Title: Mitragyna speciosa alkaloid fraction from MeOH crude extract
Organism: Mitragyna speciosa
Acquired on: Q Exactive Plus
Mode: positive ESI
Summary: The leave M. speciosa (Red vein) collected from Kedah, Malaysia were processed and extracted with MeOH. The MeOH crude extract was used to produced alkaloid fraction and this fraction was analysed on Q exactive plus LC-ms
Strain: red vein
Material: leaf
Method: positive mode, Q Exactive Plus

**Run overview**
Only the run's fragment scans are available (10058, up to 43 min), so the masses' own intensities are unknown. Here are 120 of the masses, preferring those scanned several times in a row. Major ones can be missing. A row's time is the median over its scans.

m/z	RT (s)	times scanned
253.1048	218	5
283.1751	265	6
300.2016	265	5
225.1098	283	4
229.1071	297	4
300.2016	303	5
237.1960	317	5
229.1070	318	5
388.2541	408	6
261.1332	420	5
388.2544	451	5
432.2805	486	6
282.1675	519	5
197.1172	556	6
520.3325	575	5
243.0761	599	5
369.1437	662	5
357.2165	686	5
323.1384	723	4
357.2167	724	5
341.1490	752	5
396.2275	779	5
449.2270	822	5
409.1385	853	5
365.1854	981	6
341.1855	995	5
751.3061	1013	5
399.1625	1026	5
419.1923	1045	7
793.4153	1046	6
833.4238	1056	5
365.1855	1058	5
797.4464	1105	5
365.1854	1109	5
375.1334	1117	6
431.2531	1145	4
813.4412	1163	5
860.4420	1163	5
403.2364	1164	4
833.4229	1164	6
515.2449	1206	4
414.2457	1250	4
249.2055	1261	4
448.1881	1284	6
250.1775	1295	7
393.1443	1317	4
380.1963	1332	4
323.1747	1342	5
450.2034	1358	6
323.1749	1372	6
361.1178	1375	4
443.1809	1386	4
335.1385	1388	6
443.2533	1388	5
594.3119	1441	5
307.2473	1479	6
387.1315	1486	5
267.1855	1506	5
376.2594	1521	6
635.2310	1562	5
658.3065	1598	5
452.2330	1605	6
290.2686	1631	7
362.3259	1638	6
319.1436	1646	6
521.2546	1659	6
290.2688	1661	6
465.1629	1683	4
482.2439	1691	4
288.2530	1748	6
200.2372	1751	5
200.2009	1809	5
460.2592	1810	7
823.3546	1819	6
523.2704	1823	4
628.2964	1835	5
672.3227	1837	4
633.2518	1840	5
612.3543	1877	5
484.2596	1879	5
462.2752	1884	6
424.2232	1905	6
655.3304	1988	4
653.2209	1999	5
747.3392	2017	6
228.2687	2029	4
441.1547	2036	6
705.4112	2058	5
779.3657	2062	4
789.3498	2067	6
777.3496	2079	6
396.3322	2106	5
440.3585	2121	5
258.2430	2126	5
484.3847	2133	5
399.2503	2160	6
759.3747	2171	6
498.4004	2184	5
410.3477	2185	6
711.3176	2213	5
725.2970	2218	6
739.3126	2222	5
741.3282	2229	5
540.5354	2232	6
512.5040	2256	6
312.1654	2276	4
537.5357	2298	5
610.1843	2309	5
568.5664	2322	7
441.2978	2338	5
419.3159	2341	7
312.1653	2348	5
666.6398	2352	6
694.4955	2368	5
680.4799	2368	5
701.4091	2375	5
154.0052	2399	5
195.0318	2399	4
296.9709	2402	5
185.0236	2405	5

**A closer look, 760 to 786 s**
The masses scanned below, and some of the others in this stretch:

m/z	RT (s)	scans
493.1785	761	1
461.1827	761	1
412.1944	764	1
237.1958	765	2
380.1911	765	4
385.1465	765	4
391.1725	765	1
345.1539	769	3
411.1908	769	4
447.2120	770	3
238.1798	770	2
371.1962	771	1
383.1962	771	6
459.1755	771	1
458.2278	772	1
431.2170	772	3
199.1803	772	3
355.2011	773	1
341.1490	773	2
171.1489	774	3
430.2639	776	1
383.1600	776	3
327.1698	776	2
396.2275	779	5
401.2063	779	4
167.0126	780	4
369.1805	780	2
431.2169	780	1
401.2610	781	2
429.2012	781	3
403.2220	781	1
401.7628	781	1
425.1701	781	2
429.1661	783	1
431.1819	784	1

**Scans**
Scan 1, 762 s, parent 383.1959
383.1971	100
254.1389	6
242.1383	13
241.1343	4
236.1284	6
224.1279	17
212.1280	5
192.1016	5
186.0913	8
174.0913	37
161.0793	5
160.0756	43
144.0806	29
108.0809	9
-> Ion formula C22H27N2O4+; adduct and structure open.

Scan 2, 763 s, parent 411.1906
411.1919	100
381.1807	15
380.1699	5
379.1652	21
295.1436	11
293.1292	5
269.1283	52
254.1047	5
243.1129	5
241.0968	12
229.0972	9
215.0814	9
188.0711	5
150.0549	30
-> Losses from the precursor: CH2O to 381.1807, CH4O to 379.1652. Fragments: 381.1807 C22H25N2O4+, 379.1652 C22H23N2O4+, 269.1283 C16H17N2O2+, 150.0549 C8H8NO2+. C23H27N2O5+; most likely C23H26N2O5 as [M+H]+. No structure assigned.

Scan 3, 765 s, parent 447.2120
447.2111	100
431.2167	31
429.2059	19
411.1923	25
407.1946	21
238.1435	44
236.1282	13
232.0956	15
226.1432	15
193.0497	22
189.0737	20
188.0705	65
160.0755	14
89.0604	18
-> Losses from the precursor: 2 H2O to 411.1923. Ion formula probably C23H31N2O7+.

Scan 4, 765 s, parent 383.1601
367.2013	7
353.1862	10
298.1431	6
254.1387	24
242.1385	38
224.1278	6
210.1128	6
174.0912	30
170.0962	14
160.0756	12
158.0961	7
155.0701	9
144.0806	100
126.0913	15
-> Fragments: 174.0912 C11H12NO+, 144.0806 C10H10N+, 126.0913 C7H12NO+. C21H23N2O5+; most likely C21H22N2O5 as [M+H]+. No structure assigned.

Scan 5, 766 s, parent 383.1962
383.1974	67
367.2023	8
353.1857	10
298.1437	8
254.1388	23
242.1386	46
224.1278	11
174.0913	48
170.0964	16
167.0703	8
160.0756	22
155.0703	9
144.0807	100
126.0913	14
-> Fragment formulas: 254.1388 C13H20NO4+, 242.1386 C12H20NO4+, 174.0913 C11H12NO+, 170.0964 C12H12N+, 160.0756 C10H10NO+, 144.0807 C10H10N+. Ion formula C22H27N2O4+; adduct and structure open.

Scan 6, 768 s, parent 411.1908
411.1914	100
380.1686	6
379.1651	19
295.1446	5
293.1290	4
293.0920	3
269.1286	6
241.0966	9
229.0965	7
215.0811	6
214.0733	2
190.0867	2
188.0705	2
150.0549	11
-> Losses from the precursor: CH4O to 379.1651. Fragment formulas: 379.1651 C22H23N2O4+, 150.0549 C8H8NO2+. C23H27N2O5+; most likely C23H26N2O5 as [M+H]+. No structure assigned.

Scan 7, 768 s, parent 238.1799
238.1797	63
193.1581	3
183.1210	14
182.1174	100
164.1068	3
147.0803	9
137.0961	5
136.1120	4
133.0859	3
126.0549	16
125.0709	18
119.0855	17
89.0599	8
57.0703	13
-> C14H24NO2+; most likely C14H23NO2 as [M+H]+. No structure assigned.

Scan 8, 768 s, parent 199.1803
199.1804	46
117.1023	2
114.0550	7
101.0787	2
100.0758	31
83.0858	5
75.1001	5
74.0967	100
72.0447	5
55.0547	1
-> Assigned product ions: 100.0758 C5H10NO+, 74.0967 C4H12N+. C11H23N2O+; most likely C11H22N2O as [M+H]+. No structure assigned. Likely class: Organic carbonic acids and derivatives.
Structure candidates for C11H22N2O [M+H]+, most likely first:
- 3-cyclohexyl-1,1-diethylurea, CCN(CC)C(=O)NC1CCCCC1 20%
- other 80%

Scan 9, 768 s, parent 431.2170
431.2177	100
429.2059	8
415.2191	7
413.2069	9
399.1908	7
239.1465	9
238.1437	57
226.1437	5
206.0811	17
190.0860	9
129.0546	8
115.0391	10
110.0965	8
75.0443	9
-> Losses from the precursor: H2O to 413.2069, CH4O to 399.1908. [M+H]+ of C23H30N2O6; a weak lead is CCC1CN2CCC3(OO)C(=Nc4cccc(OC)c43)C2CC1C(=COC)C(=O)OC or something close to it.

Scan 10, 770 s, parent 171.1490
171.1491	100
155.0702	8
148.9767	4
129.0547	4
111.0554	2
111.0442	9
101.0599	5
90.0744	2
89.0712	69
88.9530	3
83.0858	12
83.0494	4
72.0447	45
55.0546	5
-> [M+H]+ of C9H18N2O; a weak lead is 3-Cyclohexyl-1,1-dimethylurea, CN(C)C(=O)NC1CCCCC1 or something close to it.
Structure candidates for C9H18N2O [M+H]+, most likely first:
- 3-Cyclohexyl-1,1-dimethylurea, CN(C)C(=O)NC1CCCCC1 32%
- other 68%

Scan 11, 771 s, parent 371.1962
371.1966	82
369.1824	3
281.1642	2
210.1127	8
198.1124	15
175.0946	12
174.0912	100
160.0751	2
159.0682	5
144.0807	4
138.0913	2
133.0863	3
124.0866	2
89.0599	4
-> C21H27N2O4+; most likely C21H26N2O4 as [M+H]+. No structure assigned.

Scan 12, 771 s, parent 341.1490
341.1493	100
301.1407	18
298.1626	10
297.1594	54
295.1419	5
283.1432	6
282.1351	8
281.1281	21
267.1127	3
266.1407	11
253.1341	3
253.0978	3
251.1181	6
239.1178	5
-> Losses from the precursor: CO2 to 297.1594, C2H4O2 to 281.1281. Ion formula probably C19H21N2O4+.

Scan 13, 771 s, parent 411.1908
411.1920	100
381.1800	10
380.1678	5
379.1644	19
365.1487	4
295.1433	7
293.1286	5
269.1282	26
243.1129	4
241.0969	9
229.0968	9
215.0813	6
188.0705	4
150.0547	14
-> Losses from the precursor: CH2O to 381.1800, CH4O to 379.1644, C2H6O to 365.1487. C23H27N2O5+; most likely C23H26N2O5 as [M+H]+. No structure assigned.

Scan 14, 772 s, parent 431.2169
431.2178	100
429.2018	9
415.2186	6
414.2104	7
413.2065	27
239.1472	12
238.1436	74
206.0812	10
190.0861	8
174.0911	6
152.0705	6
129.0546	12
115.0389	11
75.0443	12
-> Losses from the precursor: H2O to 413.2065. [M+H]+ of C23H30N2O6; a weak lead is CCC1CN2CCC3(OO)C(=Nc4cccc(OC)c43)C2CC1C(=COC)C(=O)OC or something close to it.

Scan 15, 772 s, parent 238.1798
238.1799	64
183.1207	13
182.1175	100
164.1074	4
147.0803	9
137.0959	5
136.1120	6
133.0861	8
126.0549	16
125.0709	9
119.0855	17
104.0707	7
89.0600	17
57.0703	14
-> C14H24NO2+; most likely C14H23NO2 as [M+H]+. No structure assigned.

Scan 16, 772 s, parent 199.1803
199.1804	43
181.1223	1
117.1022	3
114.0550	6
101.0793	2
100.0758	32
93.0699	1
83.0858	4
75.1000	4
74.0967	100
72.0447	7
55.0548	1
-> C11H23N2O+; most likely C11H22N2O as [M+H]+. No structure assigned. Likely class: Organic carbonic acids and derivatives.
Structure candidates for C11H22N2O [M+H]+, most likely first:
- 3-cyclohexyl-1,1-diethylurea, CCN(CC)C(=O)NC1CCCCC1 20%
- other 80%

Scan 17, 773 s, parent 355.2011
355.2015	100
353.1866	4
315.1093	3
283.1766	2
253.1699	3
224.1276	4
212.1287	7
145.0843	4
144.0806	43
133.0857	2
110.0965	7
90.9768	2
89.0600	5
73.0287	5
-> Ion formula C21H27N2O3+; adduct and structure open.

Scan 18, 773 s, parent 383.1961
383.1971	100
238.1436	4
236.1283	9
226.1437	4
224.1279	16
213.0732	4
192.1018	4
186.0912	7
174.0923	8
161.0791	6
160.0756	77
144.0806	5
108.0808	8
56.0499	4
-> C22H27N2O4+; most likely C22H26N2O4 as [M+H]+. No structure assigned. Likely class: Corynanthean-type alkaloids.

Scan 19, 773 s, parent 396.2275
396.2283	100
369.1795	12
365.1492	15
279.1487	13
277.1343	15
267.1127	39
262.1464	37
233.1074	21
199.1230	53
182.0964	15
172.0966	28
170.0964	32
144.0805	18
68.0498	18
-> Peaks explained: 267.1127 C16H15N2O2+, 199.1230 C13H15N2+. C23H30N3O3+; most likely C23H29N3O3 as [M+H]+. No structure assigned.

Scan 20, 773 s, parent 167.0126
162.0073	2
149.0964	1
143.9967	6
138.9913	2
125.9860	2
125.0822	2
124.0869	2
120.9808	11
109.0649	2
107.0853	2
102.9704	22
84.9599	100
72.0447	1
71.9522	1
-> Likely inorganic or metal-containing ion.

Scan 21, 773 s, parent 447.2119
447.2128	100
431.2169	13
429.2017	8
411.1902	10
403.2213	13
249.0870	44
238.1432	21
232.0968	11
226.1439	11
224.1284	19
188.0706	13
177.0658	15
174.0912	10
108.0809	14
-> Assigned ions: 249.0870 C12H13N2O4+, 238.1432 C13H20NO3+, 224.1284 C12H18NO3+. C23H31N2O7+; most likely C23H30N2O7 as [M+H]+. No structure assigned.

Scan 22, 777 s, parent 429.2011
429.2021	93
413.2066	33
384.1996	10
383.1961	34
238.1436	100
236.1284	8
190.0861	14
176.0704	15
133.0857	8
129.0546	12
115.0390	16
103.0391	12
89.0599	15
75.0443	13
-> Ion formula C23H29N2O6+; adduct and structure open.

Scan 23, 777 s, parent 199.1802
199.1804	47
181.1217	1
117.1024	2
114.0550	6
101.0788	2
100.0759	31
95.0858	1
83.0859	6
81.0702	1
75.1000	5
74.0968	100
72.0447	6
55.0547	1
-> C11H23N2O+; most likely C11H22N2O as [M+H]+. No structure assigned. Likely class: Organic carbonic acids and derivatives.
Structure candidates for C11H22N2O [M+H]+, most likely first:
- 3-cyclohexyl-1,1-diethylurea, CCN(CC)C(=O)NC1CCCCC1 20%
- other 80%

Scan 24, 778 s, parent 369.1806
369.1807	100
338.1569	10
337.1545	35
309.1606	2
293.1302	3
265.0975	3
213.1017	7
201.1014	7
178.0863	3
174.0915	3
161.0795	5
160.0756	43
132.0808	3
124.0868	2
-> Peaks explained: 337.1545 C20H21N2O3+, 213.1017 C13H13N2O+, 160.0756 C10H10NO+. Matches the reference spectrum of Mitraphylline. Formula C21H24N2O4, ion [M+H]+, structure COC(=O)C1=COC(C)C2CN3CCC4(C(=O)Nc5ccccc54)C3CC12. Belongs to Organoheterocyclic compounds > Indolizidines.

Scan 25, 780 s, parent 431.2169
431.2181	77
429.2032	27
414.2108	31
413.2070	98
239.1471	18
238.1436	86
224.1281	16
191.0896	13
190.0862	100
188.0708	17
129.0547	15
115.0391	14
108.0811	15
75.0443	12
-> C23H31N2O6+; most likely C23H30N2O6 as [M+H]+. No structure assigned.

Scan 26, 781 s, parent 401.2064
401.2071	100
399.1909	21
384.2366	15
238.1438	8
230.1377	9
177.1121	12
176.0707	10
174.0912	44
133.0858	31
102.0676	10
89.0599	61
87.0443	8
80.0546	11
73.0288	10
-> Fragment formulas: 238.1438 C13H20NO3+, 230.1377 C11H20NO4+, 176.0707 C10H10NO2+, 174.0912 C11H12NO+, 87.0443 C4H7O2+, 73.0288 C3H5O2+. C22H29N2O5+; most likely C22H28N2O5 as [M+H]+. No structure assigned. Likely class: Corynanthean-type alkaloids.

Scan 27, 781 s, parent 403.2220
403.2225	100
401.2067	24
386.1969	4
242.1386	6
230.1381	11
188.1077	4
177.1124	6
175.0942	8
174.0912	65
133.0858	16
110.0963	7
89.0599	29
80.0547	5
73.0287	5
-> C22H31N2O5+; most likely C22H30N2O5 as [M+H]+. No structure assigned.

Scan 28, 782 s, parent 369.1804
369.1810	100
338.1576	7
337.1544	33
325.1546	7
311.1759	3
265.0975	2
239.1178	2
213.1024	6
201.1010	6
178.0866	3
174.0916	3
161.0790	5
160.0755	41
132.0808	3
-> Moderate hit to Mitraphylline, COC(=O)C1=COC(C)C2CN3CCC4(C(=O)Nc5ccccc54)C3CC12; C21H24N2O4 as [M+H]+. The formula is firmer than the structure. Compound class: Organoheterocyclic compounds > Indolizidines.

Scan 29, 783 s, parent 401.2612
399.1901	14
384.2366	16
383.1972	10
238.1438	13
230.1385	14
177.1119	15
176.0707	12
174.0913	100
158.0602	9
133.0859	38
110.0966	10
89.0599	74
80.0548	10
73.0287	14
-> Losses from the precursor: NH3 to 384.2366. Fragments with one fitting formula: 110.0966 C7H12N+, 89.0599 C4H9O2+, 73.0287 C3H5O2+. Possible markers: 89.0599 (polyethylene glycol unit).

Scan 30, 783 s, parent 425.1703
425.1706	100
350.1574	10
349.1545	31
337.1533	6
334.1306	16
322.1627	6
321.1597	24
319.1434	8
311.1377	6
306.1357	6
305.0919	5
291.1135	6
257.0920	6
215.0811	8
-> Assigned ions: 349.1545 C21H21N2O3+, 321.1597 C20H21N2O2+, 215.0811 C12H11N2O2+. C23H25N2O6+; most likely C23H24N2O6 as [M+H]+. No structure assigned.

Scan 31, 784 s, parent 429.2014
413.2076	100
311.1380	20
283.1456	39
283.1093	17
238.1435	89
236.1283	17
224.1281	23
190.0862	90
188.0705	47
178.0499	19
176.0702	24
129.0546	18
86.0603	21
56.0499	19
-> Losses from the precursor: C6H10O4 to 283.1456. C23H29N2O6+; most likely C23H28N2O6 as [M+H]+. No structure assigned.

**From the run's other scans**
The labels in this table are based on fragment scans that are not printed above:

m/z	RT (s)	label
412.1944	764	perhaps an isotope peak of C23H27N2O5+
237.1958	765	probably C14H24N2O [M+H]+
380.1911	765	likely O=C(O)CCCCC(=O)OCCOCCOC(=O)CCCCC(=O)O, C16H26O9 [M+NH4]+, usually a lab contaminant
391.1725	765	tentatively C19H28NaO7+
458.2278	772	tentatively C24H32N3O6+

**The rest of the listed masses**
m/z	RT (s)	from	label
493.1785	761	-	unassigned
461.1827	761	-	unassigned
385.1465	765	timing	probably [M+Na]+ of the molecule that gives 380.1911 (likely O=C(O)CCCCC(=O)OCCOCCOC(=O)CCCCC(=O)O), usually a lab contaminant
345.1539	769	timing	probably [M+H-H2O]+ of the molecule that gives 380.1911 (likely O=C(O)CCCCC(=O)OCCOCCOC(=O)CCCCC(=O)O), usually a lab contaminant
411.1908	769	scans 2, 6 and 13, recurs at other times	probably C23H26N2O5 [M+H]+ (perhaps background, or a peak's tail)
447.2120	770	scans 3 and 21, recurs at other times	probably C23H30N2O7 [M+H]+ (perhaps background, or a peak's tail)
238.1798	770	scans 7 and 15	probably C14H23NO2 [M+H]+
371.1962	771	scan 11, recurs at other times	probably C21H26N2O4 [M+H]+ (perhaps background, or a peak's tail)
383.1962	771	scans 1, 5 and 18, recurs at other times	probably C22H26N2O4 [M+H]+ (perhaps background, or a peak's tail)
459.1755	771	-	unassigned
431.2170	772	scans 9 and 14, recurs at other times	tentatively CCC1CN2CCC3(OO)C(=Nc4cccc(OC)c43)C2CC1C(=COC)C(=O)OC or an isomer, C23H30N2O6 [M+H]+ (perhaps background, or a peak's tail)
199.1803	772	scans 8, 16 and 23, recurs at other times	probably C11H22N2O [M+H]+ (perhaps background, or a peak's tail)
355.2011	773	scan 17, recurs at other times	C21H27N2O3+ (perhaps background, or a peak's tail)
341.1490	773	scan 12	tentatively C19H21N2O4+
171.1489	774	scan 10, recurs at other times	tentatively 3-Cyclohexyl-1,1-dimethylurea or an isomer, C9H18N2O [M+H]+ (perhaps background, or a peak's tail)
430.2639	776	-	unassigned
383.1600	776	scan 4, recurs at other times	probably C21H22N2O5 [M+H]+ (perhaps background, or a peak's tail)
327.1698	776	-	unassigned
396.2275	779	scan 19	probably C23H29N3O3 [M+H]+
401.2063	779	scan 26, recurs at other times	probably C22H28N2O5 [M+H]+ (perhaps background, or a peak's tail)
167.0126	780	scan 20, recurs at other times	probably an inorganic or metal-containing ion (perhaps background, or a peak's tail)
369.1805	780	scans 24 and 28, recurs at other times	putatively Mitraphylline, C21H24N2O4 [M+H]+ (perhaps background, or a peak's tail)
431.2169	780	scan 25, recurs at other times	probably C23H30N2O6 [M+H]+ (perhaps background, or a peak's tail)
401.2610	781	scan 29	unassigned
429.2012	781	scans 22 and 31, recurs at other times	probably C23H28N2O6 [M+H]+ (perhaps background, or a peak's tail)
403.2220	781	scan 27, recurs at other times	probably C22H30N2O5 [M+H]+ (perhaps background, or a peak's tail)
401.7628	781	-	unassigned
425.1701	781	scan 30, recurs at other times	probably C23H24N2O6 [M+H]+ (perhaps background, or a peak's tail)
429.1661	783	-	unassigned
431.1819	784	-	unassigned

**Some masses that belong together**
- At 765 s, 3 masses probably come from one molecule, likely O=C(O)CCCCC(=O)OCCOCCOC(=O)CCCCC(=O)O (C16H26O9), usually a lab contaminant: 380.1911 [M+NH4]+, 385.1465 [M+Na]+ and 345.1539 [M+H-H2O]+.